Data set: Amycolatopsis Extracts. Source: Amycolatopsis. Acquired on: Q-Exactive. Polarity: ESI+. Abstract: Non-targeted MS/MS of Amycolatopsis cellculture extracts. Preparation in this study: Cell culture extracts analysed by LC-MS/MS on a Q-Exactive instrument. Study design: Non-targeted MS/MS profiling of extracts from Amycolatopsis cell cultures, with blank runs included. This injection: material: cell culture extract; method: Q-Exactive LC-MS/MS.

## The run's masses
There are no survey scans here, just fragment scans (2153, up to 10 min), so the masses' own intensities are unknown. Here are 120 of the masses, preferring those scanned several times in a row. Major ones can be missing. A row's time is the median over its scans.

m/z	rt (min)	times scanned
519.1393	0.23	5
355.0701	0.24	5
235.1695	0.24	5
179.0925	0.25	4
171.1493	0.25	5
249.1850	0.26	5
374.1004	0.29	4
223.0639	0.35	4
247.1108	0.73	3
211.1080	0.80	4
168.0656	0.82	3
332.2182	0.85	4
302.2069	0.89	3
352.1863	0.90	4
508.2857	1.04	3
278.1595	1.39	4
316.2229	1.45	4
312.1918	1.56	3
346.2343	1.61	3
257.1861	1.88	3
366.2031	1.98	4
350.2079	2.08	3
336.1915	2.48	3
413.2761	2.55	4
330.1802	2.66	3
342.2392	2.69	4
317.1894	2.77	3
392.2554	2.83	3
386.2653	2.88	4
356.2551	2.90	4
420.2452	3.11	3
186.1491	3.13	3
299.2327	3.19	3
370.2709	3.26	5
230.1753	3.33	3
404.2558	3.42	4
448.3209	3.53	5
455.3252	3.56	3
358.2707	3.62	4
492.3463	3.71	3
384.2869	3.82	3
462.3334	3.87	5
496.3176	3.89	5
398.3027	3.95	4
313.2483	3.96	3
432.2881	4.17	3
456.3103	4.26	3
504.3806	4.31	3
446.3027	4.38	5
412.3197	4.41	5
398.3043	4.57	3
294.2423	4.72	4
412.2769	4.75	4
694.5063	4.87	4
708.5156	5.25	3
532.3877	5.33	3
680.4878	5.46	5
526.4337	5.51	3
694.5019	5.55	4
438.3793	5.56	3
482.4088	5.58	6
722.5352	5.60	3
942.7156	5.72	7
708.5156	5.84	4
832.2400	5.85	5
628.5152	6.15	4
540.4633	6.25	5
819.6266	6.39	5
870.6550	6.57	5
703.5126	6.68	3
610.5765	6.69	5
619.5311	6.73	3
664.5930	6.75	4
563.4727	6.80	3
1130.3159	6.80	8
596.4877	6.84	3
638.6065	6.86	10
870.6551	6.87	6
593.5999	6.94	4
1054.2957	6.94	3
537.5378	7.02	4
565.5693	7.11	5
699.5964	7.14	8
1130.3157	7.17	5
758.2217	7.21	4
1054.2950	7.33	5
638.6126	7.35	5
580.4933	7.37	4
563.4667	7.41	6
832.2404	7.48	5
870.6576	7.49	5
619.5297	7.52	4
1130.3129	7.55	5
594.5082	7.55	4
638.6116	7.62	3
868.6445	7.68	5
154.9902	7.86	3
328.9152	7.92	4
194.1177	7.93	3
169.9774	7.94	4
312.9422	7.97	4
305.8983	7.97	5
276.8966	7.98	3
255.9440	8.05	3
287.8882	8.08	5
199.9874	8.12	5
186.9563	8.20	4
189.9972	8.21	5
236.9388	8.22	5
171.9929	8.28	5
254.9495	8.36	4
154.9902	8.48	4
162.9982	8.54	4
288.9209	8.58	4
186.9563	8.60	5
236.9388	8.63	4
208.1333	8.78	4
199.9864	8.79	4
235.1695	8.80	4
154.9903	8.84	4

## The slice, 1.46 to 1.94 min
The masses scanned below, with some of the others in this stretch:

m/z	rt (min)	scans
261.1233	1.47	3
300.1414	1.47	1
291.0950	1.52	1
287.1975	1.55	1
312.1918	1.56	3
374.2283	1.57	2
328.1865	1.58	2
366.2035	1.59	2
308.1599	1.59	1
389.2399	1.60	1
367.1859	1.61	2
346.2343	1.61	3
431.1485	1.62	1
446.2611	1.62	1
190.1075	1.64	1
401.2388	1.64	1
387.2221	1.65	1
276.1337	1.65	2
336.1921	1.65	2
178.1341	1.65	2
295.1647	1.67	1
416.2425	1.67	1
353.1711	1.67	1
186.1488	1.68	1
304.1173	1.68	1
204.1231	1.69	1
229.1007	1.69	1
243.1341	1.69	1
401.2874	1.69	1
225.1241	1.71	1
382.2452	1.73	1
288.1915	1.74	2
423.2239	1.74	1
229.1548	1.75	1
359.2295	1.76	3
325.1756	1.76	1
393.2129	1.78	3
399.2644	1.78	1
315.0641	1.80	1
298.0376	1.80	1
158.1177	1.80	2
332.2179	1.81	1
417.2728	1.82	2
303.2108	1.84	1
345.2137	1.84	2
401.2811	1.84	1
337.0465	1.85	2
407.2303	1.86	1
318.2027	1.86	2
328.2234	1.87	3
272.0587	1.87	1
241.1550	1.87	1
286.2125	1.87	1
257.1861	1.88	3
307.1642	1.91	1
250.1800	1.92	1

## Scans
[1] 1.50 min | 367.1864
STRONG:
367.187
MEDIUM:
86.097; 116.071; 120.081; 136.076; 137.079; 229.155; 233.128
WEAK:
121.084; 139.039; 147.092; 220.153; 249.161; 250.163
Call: C18H27N2O6+; most likely C18H26N2O6 as [M+H]+. No structure assigned.
Peak formulas, by exact mass:
- 86.097 = C5H12N+
- 116.071 = C5H10NO2+
- 120.081 = C8H10N+
- 136.076 = C8H10NO+
- 139.039 = C7H7O3+
- 147.092 = C9H11N2+
- 229.155 = C11H21N2O3+ (C7H6O3 lost)
- 233.128 = C13H17N2O2+ (C5H10O4 lost)
- 249.161 = C14H21N2O2+ (C4H6O4 lost)
- 367.187 = C18H27N2O6+ precursor

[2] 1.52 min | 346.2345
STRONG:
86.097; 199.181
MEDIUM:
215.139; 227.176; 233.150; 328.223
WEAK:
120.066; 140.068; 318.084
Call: C16H32N3O5+; most likely C16H31N3O5 as [M+H]+. No structure assigned. Class: Polypeptides.
Peak formulas, by exact mass:
- 86.097 = C5H12N+
- 199.181 = C11H23N2O+ (C5H9NO4 lost)
- 215.139 = C10H19N2O3+ (C6H13NO2 lost)
- 227.176 = C12H23N2O2+ (C4H9NO3 lost)
- 233.150 = C10H21N2O4+ (C6H11NO lost)
- 328.223 = C16H30N3O4+ (H2O lost)

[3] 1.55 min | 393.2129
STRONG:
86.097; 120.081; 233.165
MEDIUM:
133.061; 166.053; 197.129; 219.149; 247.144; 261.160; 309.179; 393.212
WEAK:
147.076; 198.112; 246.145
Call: [M+H]+ of C19H28N4O5; a weak lead is Leu-Phe-Asn, CC(C)CC(N)C(=O)NC(Cc1ccccc1)C(=O)NC(CC(N)=O)C(=O)O or something close to it.
Ranked candidates for C19H28N4O5 [M+H]+:
- Leu-Phe-Asn, CC(C)CC(N)C(=O)NC(Cc1ccccc1)C(=O)NC(CC(N)=O)C(=O)O, p=7%
- Ile-Phe-Asn, CCC(C)C(N)C(=O)NC(Cc1ccccc1)C(=O)NC(CC(N)=O)C(=O)O, p=4%
- not listed, p=89%
Peak formulas, by exact mass:
- 86.097 = C5H12N+
- 120.081 = C8H10N+
- 133.061 = C4H9N2O3+
- 197.129 = C10H17N2O2+ (C9H12N2O3 lost)
- 198.112 = C10H16NO3+ (C9H13N3O2 lost)
- 219.149 = C13H19N2O+ (C6H10N2O4 lost)
- 233.165 = C14H21N2O+ (C5H8N2O4 lost)
- 247.144 = C14H19N2O2+ (C5H10N2O3 lost)
- 261.160 = C15H21N2O2+ (C4H8N2O3 lost)
- 309.179 = C16H25N2O4+ (C3H4N2O lost)
- 393.212 = C19H29N4O5+ precursor

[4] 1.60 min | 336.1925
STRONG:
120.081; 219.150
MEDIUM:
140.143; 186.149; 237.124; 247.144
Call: [M+H]+ of C17H25N3O4; a weak lead is Ala-Val-Phe, CC(N)C(=O)NC(C(=O)NC(Cc1ccccc1)C(=O)O)C(C)C or something close to it.
Peak formulas, by exact mass:
- 120.081 = C8H10N+
- 140.143 = C9H18N+ (C8H8N2O4 lost)
- 186.149 = C10H20NO2+ (C7H6N2O2 lost)
- 219.150 = C13H19N2O+ (C4H7NO3 lost)
- 237.124 = C12H17N2O3+ (C5H9NO lost)
- 247.144 = C14H19N2O2+ (C3H7NO2 lost)

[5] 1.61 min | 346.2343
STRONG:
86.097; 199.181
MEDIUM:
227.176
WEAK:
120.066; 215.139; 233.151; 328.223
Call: C16H32N3O5+; most likely C16H31N3O5 as [M+H]+. No structure assigned.
Peak formulas, by exact mass:
- 86.097 = C5H12N+
- 199.181 = C11H23N2O+ (C5H9NO4 lost)
- 227.176 = C12H23N2O2+ (C4H9NO3 lost)

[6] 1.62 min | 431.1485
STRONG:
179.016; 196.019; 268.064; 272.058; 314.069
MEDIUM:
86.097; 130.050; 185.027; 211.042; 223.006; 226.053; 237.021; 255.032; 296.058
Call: Fragments with one fitting formula: 130.050 C5H8NO3+, 86.097 C5H12N+. Tentative formulas, best first: C18H27N2O8S+ 0.36. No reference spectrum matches.

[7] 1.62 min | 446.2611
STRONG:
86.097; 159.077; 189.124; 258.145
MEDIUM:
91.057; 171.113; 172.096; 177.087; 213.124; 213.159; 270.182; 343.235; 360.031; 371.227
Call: Tentative composition C19H36N5O7+.
Peak formulas, by exact mass:
- 86.097 = C5H12N+
- 159.077 = C6H11N2O3+
- 171.113 = C8H15N2O2+
- 172.096 = C8H14NO3+
- 177.087 = C6H13N2O4+
- 189.124 = C8H17N2O3+
- 213.124 = C10H17N2O3+
- 213.159 = C11H21N2O2+
- 258.145 = C11H20N3O4+ (C8H16N2O3 lost)
- 270.182 = C13H24N3O3+ (C6H12N2O4 lost)
- 343.235 = C16H31N4O4+ (C3H5NO3 lost)

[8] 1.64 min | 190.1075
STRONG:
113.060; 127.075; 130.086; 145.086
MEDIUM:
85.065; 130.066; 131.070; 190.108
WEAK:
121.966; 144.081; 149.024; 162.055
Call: Ion formula C8H16NO4+; adduct and structure open.
Peak formulas, by exact mass:
- 85.065 = C5H9O+ (C3H7NO3 lost)
- 113.060 = C6H9O2+ (C2H7NO2 lost)
- 127.075 = C7H11O2+ (CH5NO2 lost)
- 130.086 = C6H12NO2+ (C2H4O2 lost)
- 131.070 = C6H11O3+ (C2H5NO lost)
- 145.086 = C7H13O3+ (CH3NO lost)
- 190.108 = C8H16NO4+ precursor

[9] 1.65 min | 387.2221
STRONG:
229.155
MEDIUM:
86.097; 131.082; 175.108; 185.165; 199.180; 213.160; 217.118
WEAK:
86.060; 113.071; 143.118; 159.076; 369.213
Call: C17H31N4O6+; most likely C17H30N4O6 as [M+H]+. No structure assigned.
Peak formulas, by exact mass:
- 86.097 = C5H12N+
- 131.082 = C5H11N2O2+
- 175.108 = C7H15N2O3+
- 185.165 = C10H21N2O+
- 199.180 = C11H23N2O+ (C6H8N2O5 lost)
- 213.160 = C11H21N2O2+ (C6H10N2O4 lost)
- 217.118 = C9H17N2O4+ (C8H14N2O2 lost)
- 229.155 = C11H21N2O3+ (C6H10N2O3 lost)

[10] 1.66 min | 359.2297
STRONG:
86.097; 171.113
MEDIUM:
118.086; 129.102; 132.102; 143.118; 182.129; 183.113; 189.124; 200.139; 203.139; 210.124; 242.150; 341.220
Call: C16H31N4O5+; most likely C16H30N4O5 as [M+H]+. No structure assigned.
Peak formulas, by exact mass:
- 86.097 = C5H12N+
- 118.086 = C5H12NO2+
- 129.102 = C6H13N2O+
- 132.102 = C6H14NO2+
- 143.118 = C7H15N2O+
- 171.113 = C8H15N2O2+ (C8H16N2O3 lost)
- 182.129 = C9H16N3O+ (C7H15NO4 lost)
- 183.113 = C9H15N2O2+ (C7H16N2O3 lost)
- 189.124 = C8H17N2O3+ (C8H14N2O2 lost)
- 200.139 = C9H18N3O2+ (C7H13NO3 lost)
- 203.139 = C9H19N2O3+ (C7H12N2O2 lost)
- 210.124 = C10H16N3O2+ (C6H15NO3 lost)
- 242.150 = C11H20N3O3+ (C5H11NO2 lost)
- 341.220 = C16H29N4O4+ (H2O lost)

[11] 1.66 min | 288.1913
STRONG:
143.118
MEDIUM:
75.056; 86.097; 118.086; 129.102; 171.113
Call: C13H26N3O4+; most likely C13H25N3O4 as [M+H]+. No structure assigned.
Ranked candidates for C13H25N3O4 [M+H]+:
- Gly-Ile-Val, CCC(C)C(NC(=O)CN)C(=O)NC(C(=O)O)C(C)C, p=23%
- Gly-Leu-Val, CC(C)CC(NC(=O)CN)C(=O)NC(C(=O)O)C(C)C, p=7%
- not listed, p=70%
Peak formulas, by exact mass:
- 75.056 = C2H7N2O+
- 86.097 = C5H12N+
- 118.086 = C5H12NO2+ (C8H14N2O2 lost)
- 129.102 = C6H13N2O+ (C7H13NO3 lost)
- 143.118 = C7H15N2O+ (C6H11NO3 lost)
- 171.113 = C8H15N2O2+ (C5H11NO2 lost)

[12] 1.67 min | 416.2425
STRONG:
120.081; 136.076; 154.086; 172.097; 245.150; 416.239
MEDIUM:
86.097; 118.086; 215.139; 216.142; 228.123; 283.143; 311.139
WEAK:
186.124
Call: Fragments with one fitting formula: 120.081 C8H10N+, 118.086 C5H12NO2+, 86.097 C5H12N+. No formula scored well. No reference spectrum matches.

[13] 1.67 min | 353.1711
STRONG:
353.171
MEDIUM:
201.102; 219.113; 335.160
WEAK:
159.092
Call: C17H25N2O6+; most likely C17H24N2O6 as [M+H]+. No structure assigned.
Peak formulas, by exact mass:
- 159.092 = C10H11N2+ (C7H14O6 lost)
- 201.102 = C12H13N2O+ (C5H12O5 lost)
- 219.113 = C12H15N2O2+ (C5H10O4 lost)
- 335.160 = C17H23N2O5+ (H2O lost)
- 353.171 = C17H25N2O6+ precursor

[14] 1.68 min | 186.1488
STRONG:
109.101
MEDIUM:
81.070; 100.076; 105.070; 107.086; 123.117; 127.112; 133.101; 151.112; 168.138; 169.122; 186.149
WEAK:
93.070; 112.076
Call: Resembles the [M+H]+ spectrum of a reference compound (NCC1(CC(=O)O)CC2CCCC21, m/z 184.1332); the precursor differs by +H2. So [M+H]+ of C10H19NO2. Suggests two more hydrogens (a reduced form). The link is tentative.
Peak formulas, by exact mass:
- 81.070 = C6H9+ (C4H11NO2 lost)
- 93.070 = C7H9+
- 105.070 = C8H9+
- 107.086 = C8H11+
- 109.101 = C8H13+ (C2H7NO2 lost)
- 123.117 = C9H15+ (CH5NO2 lost)
- 127.112 = C8H15O+ (C2H5NO lost)
- 133.101 = C10H13+ (2 H2O + NH3 lost)
- 151.112 = C10H15O+ (H2O + NH3 lost)
- 168.138 = C10H18NO+ (H2O lost)
- 169.122 = C10H17O2+ (NH3 lost)
- 186.149 = C10H20NO2+ precursor

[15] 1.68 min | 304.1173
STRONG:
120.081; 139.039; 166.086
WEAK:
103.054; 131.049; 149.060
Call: C16H18NO5+; most likely C16H17NO5 as [M+H]+. No structure assigned.
Peak formulas, by exact mass:
- 120.081 = C8H10N+ (C8H8O5 lost)
- 139.039 = C7H7O3+ (C9H11NO2 lost)
- 166.086 = C9H12NO2+ (C7H6O3 lost)

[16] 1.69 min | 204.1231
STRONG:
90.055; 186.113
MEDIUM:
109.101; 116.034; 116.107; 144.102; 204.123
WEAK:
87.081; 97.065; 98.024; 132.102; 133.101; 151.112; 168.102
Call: Ion formula C9H18NO4+; adduct and structure open.
Peak formulas, by exact mass:
- 87.081 = C5H11O+ (C4H7NO3 lost)
- 90.055 = C3H8NO2+ (C6H10O2 lost)
- 98.024 = C4H4NO2+
- 109.101 = C8H13+ (CH5NO4 lost)
- 116.034 = C4H6NO3+ (C5H12O lost)
- 116.107 = C6H14NO+ (C3H4O3 lost)
- 144.102 = C7H14NO2+ (C2H4O2 lost)
- 168.102 = C9H14NO2+ (2 H2O lost)
- 186.113 = C9H16NO3+ (H2O lost)
- 204.123 = C9H18NO4+ precursor

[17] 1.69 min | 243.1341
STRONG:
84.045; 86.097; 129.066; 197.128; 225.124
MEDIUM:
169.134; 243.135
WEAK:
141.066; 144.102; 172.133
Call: C11H19N2O4+; most likely C11H18N2O4 as [M+H]+. No structure assigned. Class: Carboxylic acids and derivatives.
Ranked candidates for C11H18N2O4 [M+H]+:
- 3-(5-butan-2-yl-3,6-dioxopiperazin-2-yl)propanoic acid, CCC(C)C1NC(=O)C(CCC(=O)O)NC1=O, p=7%
- PyroglutamylIsoleucine, CCC(C)C(NC(=O)C1CCC(=O)N1)C(=O)O, p=6%
- Pyroglutamylleucine, CC(C)CC(NC(=O)C1CCC(=O)N1)C(=O)O, p=5%
- not listed, p=82%
Peak formulas, by exact mass:
- 84.045 = C4H6NO+ (C7H13NO3 lost)
- 86.097 = C5H12N+ (C6H7NO4 lost)
- 129.066 = C5H9N2O2+ (C6H10O2 lost)
- 144.102 = C7H14NO2+ (C4H5NO2 lost)
- 169.134 = C9H17N2O+ (C2H2O3 lost)
- 172.133 = C9H18NO2+ (C2HNO2 lost)
- 197.128 = C10H17N2O2+ (CH2O2 lost)
- 225.124 = C11H17N2O3+ (H2O lost)
- 243.135 = C11H19N2O4+ precursor

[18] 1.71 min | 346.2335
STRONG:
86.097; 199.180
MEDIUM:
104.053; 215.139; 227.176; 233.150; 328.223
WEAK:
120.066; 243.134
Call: C16H32N3O5+; most likely C16H31N3O5 as [M+H]+. No structure assigned.
Peak formulas, by exact mass:
- 86.097 = C5H12N+
- 199.180 = C11H23N2O+ (C5H9NO4 lost)
- 215.139 = C10H19N2O3+ (C6H13NO2 lost)
- 227.176 = C12H23N2O2+ (C4H9NO3 lost)
- 233.150 = C10H21N2O4+ (C6H11NO lost)
- 328.223 = C16H30N3O4+ (H2O lost)

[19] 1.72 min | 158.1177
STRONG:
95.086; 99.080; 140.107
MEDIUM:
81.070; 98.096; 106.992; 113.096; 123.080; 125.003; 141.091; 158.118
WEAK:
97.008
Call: Ion formula C8H16NO2+; adduct and structure open.
Peak formulas, by exact mass:
- 81.070 = C6H9+ (C2H7NO2 lost)
- 95.086 = C7H11+ (CH5NO2 lost)
- 98.096 = C6H12N+ (C2H4O2 lost)
- 99.080 = C6H11O+ (C2H5NO lost)
- 113.096 = C7H13O+ (CH3NO lost)
- 123.080 = C8H11O+ (H2O + NH3 lost)
- 140.107 = C8H14NO+ (H2O lost)
- 141.091 = C8H13O2+ (NH3 lost)
- 158.118 = C8H16NO2+ precursor

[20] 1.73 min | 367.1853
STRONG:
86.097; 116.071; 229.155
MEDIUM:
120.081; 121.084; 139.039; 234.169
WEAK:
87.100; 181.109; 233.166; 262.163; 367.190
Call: Fragments with one fitting formula: 120.081 C8H10N+, 116.071 C5H10NO2+, 86.097 C5H12N+. Tentative formulas, best first: C18H27N2O6+ 0.14. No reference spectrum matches.

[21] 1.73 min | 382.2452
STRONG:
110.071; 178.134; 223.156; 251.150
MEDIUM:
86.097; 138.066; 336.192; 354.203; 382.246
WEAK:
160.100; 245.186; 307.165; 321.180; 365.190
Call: C18H32N5O4+; most likely C18H31N5O4 as [M+H]+. No structure assigned. Class: Polypeptides.
Ranked candidates for C18H31N5O4 [M+H]+:
- CC(C)CC(NC(=O)C(CC(C)C)NC(=O)C(N)Cc1cnc[nH]1)C(=O)O, p=16%
- CCC(C)C(NC(=O)C(CC(C)C)NC(=O)C(N)Cc1cnc[nH]1)C(=O)O, p=8%
- CCC(C)C(NC(=O)C(NC(=O)C(N)Cc1cnc[nH]1)C(C)CC)C(=O)O, p=8%
- CCC(C)C(NC(=O)C(N)Cc1cnc[nH]1)C(=O)NC(CC(C)C)C(=O)O, p=6%
- not listed, p=62%
Peak formulas, by exact mass:
- 86.097 = C5H12N+
- 110.071 = C5H8N3+
- 138.066 = C6H8N3O+
- 178.134 = C10H16N3+
- 223.156 = C11H19N4O+ (C7H13NO3 lost)
- 245.186 = C12H25N2O3+ (C6H7N3O lost)
- 251.150 = C12H19N4O2+ (C6H13NO2 lost)
- 307.165 = C16H23N2O4+ (C2H9N3 lost)
- 336.192 = C17H26N3O4+ (CH6N2 lost)
- 382.246 = C18H32N5O4+ precursor

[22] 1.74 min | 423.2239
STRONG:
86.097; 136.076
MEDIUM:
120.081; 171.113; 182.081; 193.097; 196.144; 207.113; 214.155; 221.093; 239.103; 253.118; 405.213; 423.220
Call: C20H31N4O6+; most likely C20H30N4O6 as [M+H]+. No structure assigned.
Peak formulas, by exact mass:
- 86.097 = C5H12N+
- 120.081 = C8H10N+
- 136.076 = C8H10NO+
- 171.113 = C8H15N2O2+
- 182.081 = C9H12NO3+
- 193.097 = C10H13N2O2+
- 196.144 = C10H18N3O+
- 207.113 = C11H15N2O2+
- 214.155 = C10H20N3O2+
- 221.093 = C11H13N2O3+
- 239.103 = C11H15N2O4+ (C9H16N2O2 lost)
- 253.118 = C12H17N2O4+ (C8H14N2O2 lost)
- 405.213 = C20H29N4O5+ (H2O lost)
- 423.220 = C20H31N4O6+ precursor

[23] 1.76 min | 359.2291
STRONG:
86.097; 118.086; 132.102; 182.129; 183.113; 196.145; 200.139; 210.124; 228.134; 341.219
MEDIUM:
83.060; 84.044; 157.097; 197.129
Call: C16H31N4O5+; most likely C16H30N4O5 as [M+H]+. No structure assigned.
Peak formulas, by exact mass:
- 83.060 = C4H7N2+
- 84.044 = C4H6NO+
- 86.097 = C5H12N+
- 118.086 = C5H12NO2+
- 132.102 = C6H14NO2+
- 157.097 = C7H13N2O2+
- 182.129 = C9H16N3O+ (C7H15NO4 lost)
- 183.113 = C9H15N2O2+ (C7H16N2O3 lost)
- 196.145 = C10H18N3O+ (C6H13NO4 lost)
- 197.129 = C10H17N2O2+ (C6H14N2O3 lost)
- 200.139 = C9H18N3O2+ (C7H13NO3 lost)
- 210.124 = C10H16N3O2+ (C6H15NO3 lost)
- 228.134 = C10H18N3O3+ (C6H13NO2 lost)
- 341.219 = C16H29N4O4+ (H2O lost)

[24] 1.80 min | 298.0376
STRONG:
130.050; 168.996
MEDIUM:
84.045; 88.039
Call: Ion formula C12H12NO6S+; adduct and structure open. Another ion of the same compound would help confirm this.
Peak formulas, by exact mass:
- 84.045 = C4H6NO+
- 88.039 = C3H6NO2+
- 130.050 = C5H8NO3+ (C7H4O3S lost)
- 168.996 = C7H5O3S+ (C5H7NO3 lost)

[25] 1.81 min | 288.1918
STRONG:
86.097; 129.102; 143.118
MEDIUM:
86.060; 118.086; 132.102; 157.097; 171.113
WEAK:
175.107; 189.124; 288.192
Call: C13H26N3O4+; most likely C13H25N3O4 as [M+H]+. No structure assigned.
Ranked candidates for C13H25N3O4 [M+H]+:
- Gly-Val-Leu, CC(C)CC(NC(=O)C(NC(=O)CN)C(C)C)C(=O)O, p=10%
- Gly-Leu-Val, CC(C)CC(NC(=O)CN)C(=O)NC(C(=O)O)C(C)C, p=8%
- Leu-Gly-Val, CC(C)CC(N)C(=O)NCC(=O)NC(C(=O)O)C(C)C, p=7%
- Gly-Ile-Val, CCC(C)C(NC(=O)CN)C(=O)NC(C(=O)O)C(C)C, p=6%
- Gly-Val-Ile, CCC(C)C(NC(=O)C(NC(=O)CN)C(C)C)C(=O)O, p=5%
- not listed, p=64%
Peak formulas, by exact mass:
- 86.060 = C4H8NO+
- 86.097 = C5H12N+
- 118.086 = C5H12NO2+ (C8H14N2O2 lost)
- 129.102 = C6H13N2O+ (C7H13NO3 lost)
- 132.102 = C6H14NO2+ (C7H12N2O2 lost)
- 143.118 = C7H15N2O+ (C6H11NO3 lost)
- 157.097 = C7H13N2O2+ (C6H13NO2 lost)
- 171.113 = C8H15N2O2+ (C5H11NO2 lost)
- 288.192 = C13H26N3O4+ precursor

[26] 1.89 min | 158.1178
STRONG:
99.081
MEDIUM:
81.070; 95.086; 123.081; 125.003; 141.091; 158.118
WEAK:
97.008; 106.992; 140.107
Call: Ion formula C8H16NO2+; adduct and structure open.
Peak formulas, by exact mass:
- 81.070 = C6H9+ (C2H7NO2 lost)
- 95.086 = C7H11+ (CH5NO2 lost)
- 99.081 = C6H11O+ (C2H5NO lost)
- 123.081 = C8H11O+ (H2O + NH3 lost)
- 141.091 = C8H13O2+ (NH3 lost)
- 158.118 = C8H16NO2+ precursor

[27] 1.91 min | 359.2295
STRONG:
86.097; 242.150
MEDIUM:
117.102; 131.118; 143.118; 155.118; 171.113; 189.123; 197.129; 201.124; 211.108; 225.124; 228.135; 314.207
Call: C16H31N4O5+; most likely C16H30N4O5 as [M+H]+. No structure assigned.
Ranked candidates for C16H30N4O5 [M+H]+:
- Ile-Gln-Val, CCC(C)C(N)C(=O)NC(CCC(N)=O)C(=O)NC(C(=O)O)C(C)C, p=18%
- Leu-Gln-Val, CC(C)CC(N)C(=O)NC(CCC(N)=O)C(=O)NC(C(=O)O)C(C)C, p=11%
- not listed, p=71%
Peak formulas, by exact mass:
- 86.097 = C5H12N+
- 117.102 = C5H13N2O+
- 131.118 = C6H15N2O+
- 143.118 = C7H15N2O+
- 155.118 = C8H15N2O+
- 171.113 = C8H15N2O2+ (C8H16N2O3 lost)
- 189.123 = C8H17N2O3+ (C8H14N2O2 lost)
- 197.129 = C10H17N2O2+ (C6H14N2O3 lost)
- 201.124 = C9H17N2O3+ (C7H14N2O2 lost)
- 211.108 = C10H15N2O3+ (C6H16N2O2 lost)
- 225.124 = C11H17N2O3+ (C5H14N2O2 lost)
- 228.135 = C10H18N3O3+ (C6H13NO2 lost)
- 242.150 = C11H20N3O3+ (C5H11NO2 lost)
- 314.207 = C15H28N3O4+ (CH3NO lost)

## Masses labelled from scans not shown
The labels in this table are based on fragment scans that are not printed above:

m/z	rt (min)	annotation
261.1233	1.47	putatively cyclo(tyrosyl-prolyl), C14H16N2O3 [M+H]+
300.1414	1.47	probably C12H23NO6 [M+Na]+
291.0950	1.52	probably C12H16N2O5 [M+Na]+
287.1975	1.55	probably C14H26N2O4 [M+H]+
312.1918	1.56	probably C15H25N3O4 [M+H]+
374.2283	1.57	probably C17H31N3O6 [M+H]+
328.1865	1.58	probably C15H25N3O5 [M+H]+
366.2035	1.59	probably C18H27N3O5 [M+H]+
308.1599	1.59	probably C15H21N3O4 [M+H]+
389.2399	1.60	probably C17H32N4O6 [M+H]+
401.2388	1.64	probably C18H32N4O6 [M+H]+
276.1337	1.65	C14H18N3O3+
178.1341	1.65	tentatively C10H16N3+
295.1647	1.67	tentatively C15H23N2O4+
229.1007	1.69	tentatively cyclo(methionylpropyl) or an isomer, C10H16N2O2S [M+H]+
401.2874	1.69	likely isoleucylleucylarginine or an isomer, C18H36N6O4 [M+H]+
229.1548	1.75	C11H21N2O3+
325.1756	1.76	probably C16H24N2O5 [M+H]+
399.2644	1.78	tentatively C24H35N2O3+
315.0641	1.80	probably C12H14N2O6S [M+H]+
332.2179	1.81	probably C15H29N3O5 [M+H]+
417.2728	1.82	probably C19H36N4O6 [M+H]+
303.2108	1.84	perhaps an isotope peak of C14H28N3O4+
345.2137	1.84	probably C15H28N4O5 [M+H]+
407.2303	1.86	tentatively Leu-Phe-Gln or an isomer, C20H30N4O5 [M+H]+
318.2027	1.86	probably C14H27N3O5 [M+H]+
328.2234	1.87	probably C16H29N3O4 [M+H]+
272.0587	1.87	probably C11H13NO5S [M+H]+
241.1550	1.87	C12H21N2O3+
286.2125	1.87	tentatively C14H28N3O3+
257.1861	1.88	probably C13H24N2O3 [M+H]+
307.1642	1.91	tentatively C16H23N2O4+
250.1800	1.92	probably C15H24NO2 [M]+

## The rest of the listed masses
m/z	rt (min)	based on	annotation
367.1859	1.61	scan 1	probably C18H26N2O6 [M+H]+
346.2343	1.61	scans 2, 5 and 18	probably C16H31N3O5 [M+H]+
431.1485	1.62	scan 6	unknown
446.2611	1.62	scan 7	tentatively C19H36N5O7+
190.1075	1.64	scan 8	C8H16NO4+
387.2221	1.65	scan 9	probably C17H30N4O6 [M+H]+
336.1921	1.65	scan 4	tentatively Ala-Val-Phe or an isomer, C17H25N3O4 [M+H]+
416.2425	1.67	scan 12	unknown
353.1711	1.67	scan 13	probably C17H24N2O6 [M+H]+
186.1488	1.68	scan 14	probably C10H19NO2 [M+H]+
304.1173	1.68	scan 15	probably C16H17NO5 [M+H]+
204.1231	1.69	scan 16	C9H18NO4+
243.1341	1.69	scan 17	probably C11H18N2O4 [M+H]+
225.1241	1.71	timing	probably [M+H-H2O]+ of the molecule that gives 243.1341 (C11H18N2O4)
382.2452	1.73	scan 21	probably C18H31N5O4 [M+H]+
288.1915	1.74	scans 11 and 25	probably C13H25N3O4 [M+H]+
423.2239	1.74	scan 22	probably C20H30N4O6 [M+H]+
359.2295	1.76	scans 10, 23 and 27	probably C16H30N4O5 [M+H]+
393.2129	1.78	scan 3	tentatively Leu-Phe-Asn or an isomer, C19H28N4O5 [M+H]+
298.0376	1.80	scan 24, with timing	probably [M+H-NH3]+ of the molecule that gives 315.0641 (C12H14N2O6S)
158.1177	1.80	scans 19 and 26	C8H16NO2+
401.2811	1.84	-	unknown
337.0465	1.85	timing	probably [M+Na]+ of the molecule that gives 315.0641 (C12H14N2O6S)

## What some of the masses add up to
- At 1.69 min, 2 masses probably come from one molecule, C11H18N2O4: 243.1341 [M+H]+ and 225.1241 [M+H-H2O]+.
- At 1.80 min, 3 masses probably come from one molecule, C12H14N2O6S: 315.0641 [M+H]+, 337.0465 [M+Na]+ and 298.0376 [M+H-NH3]+.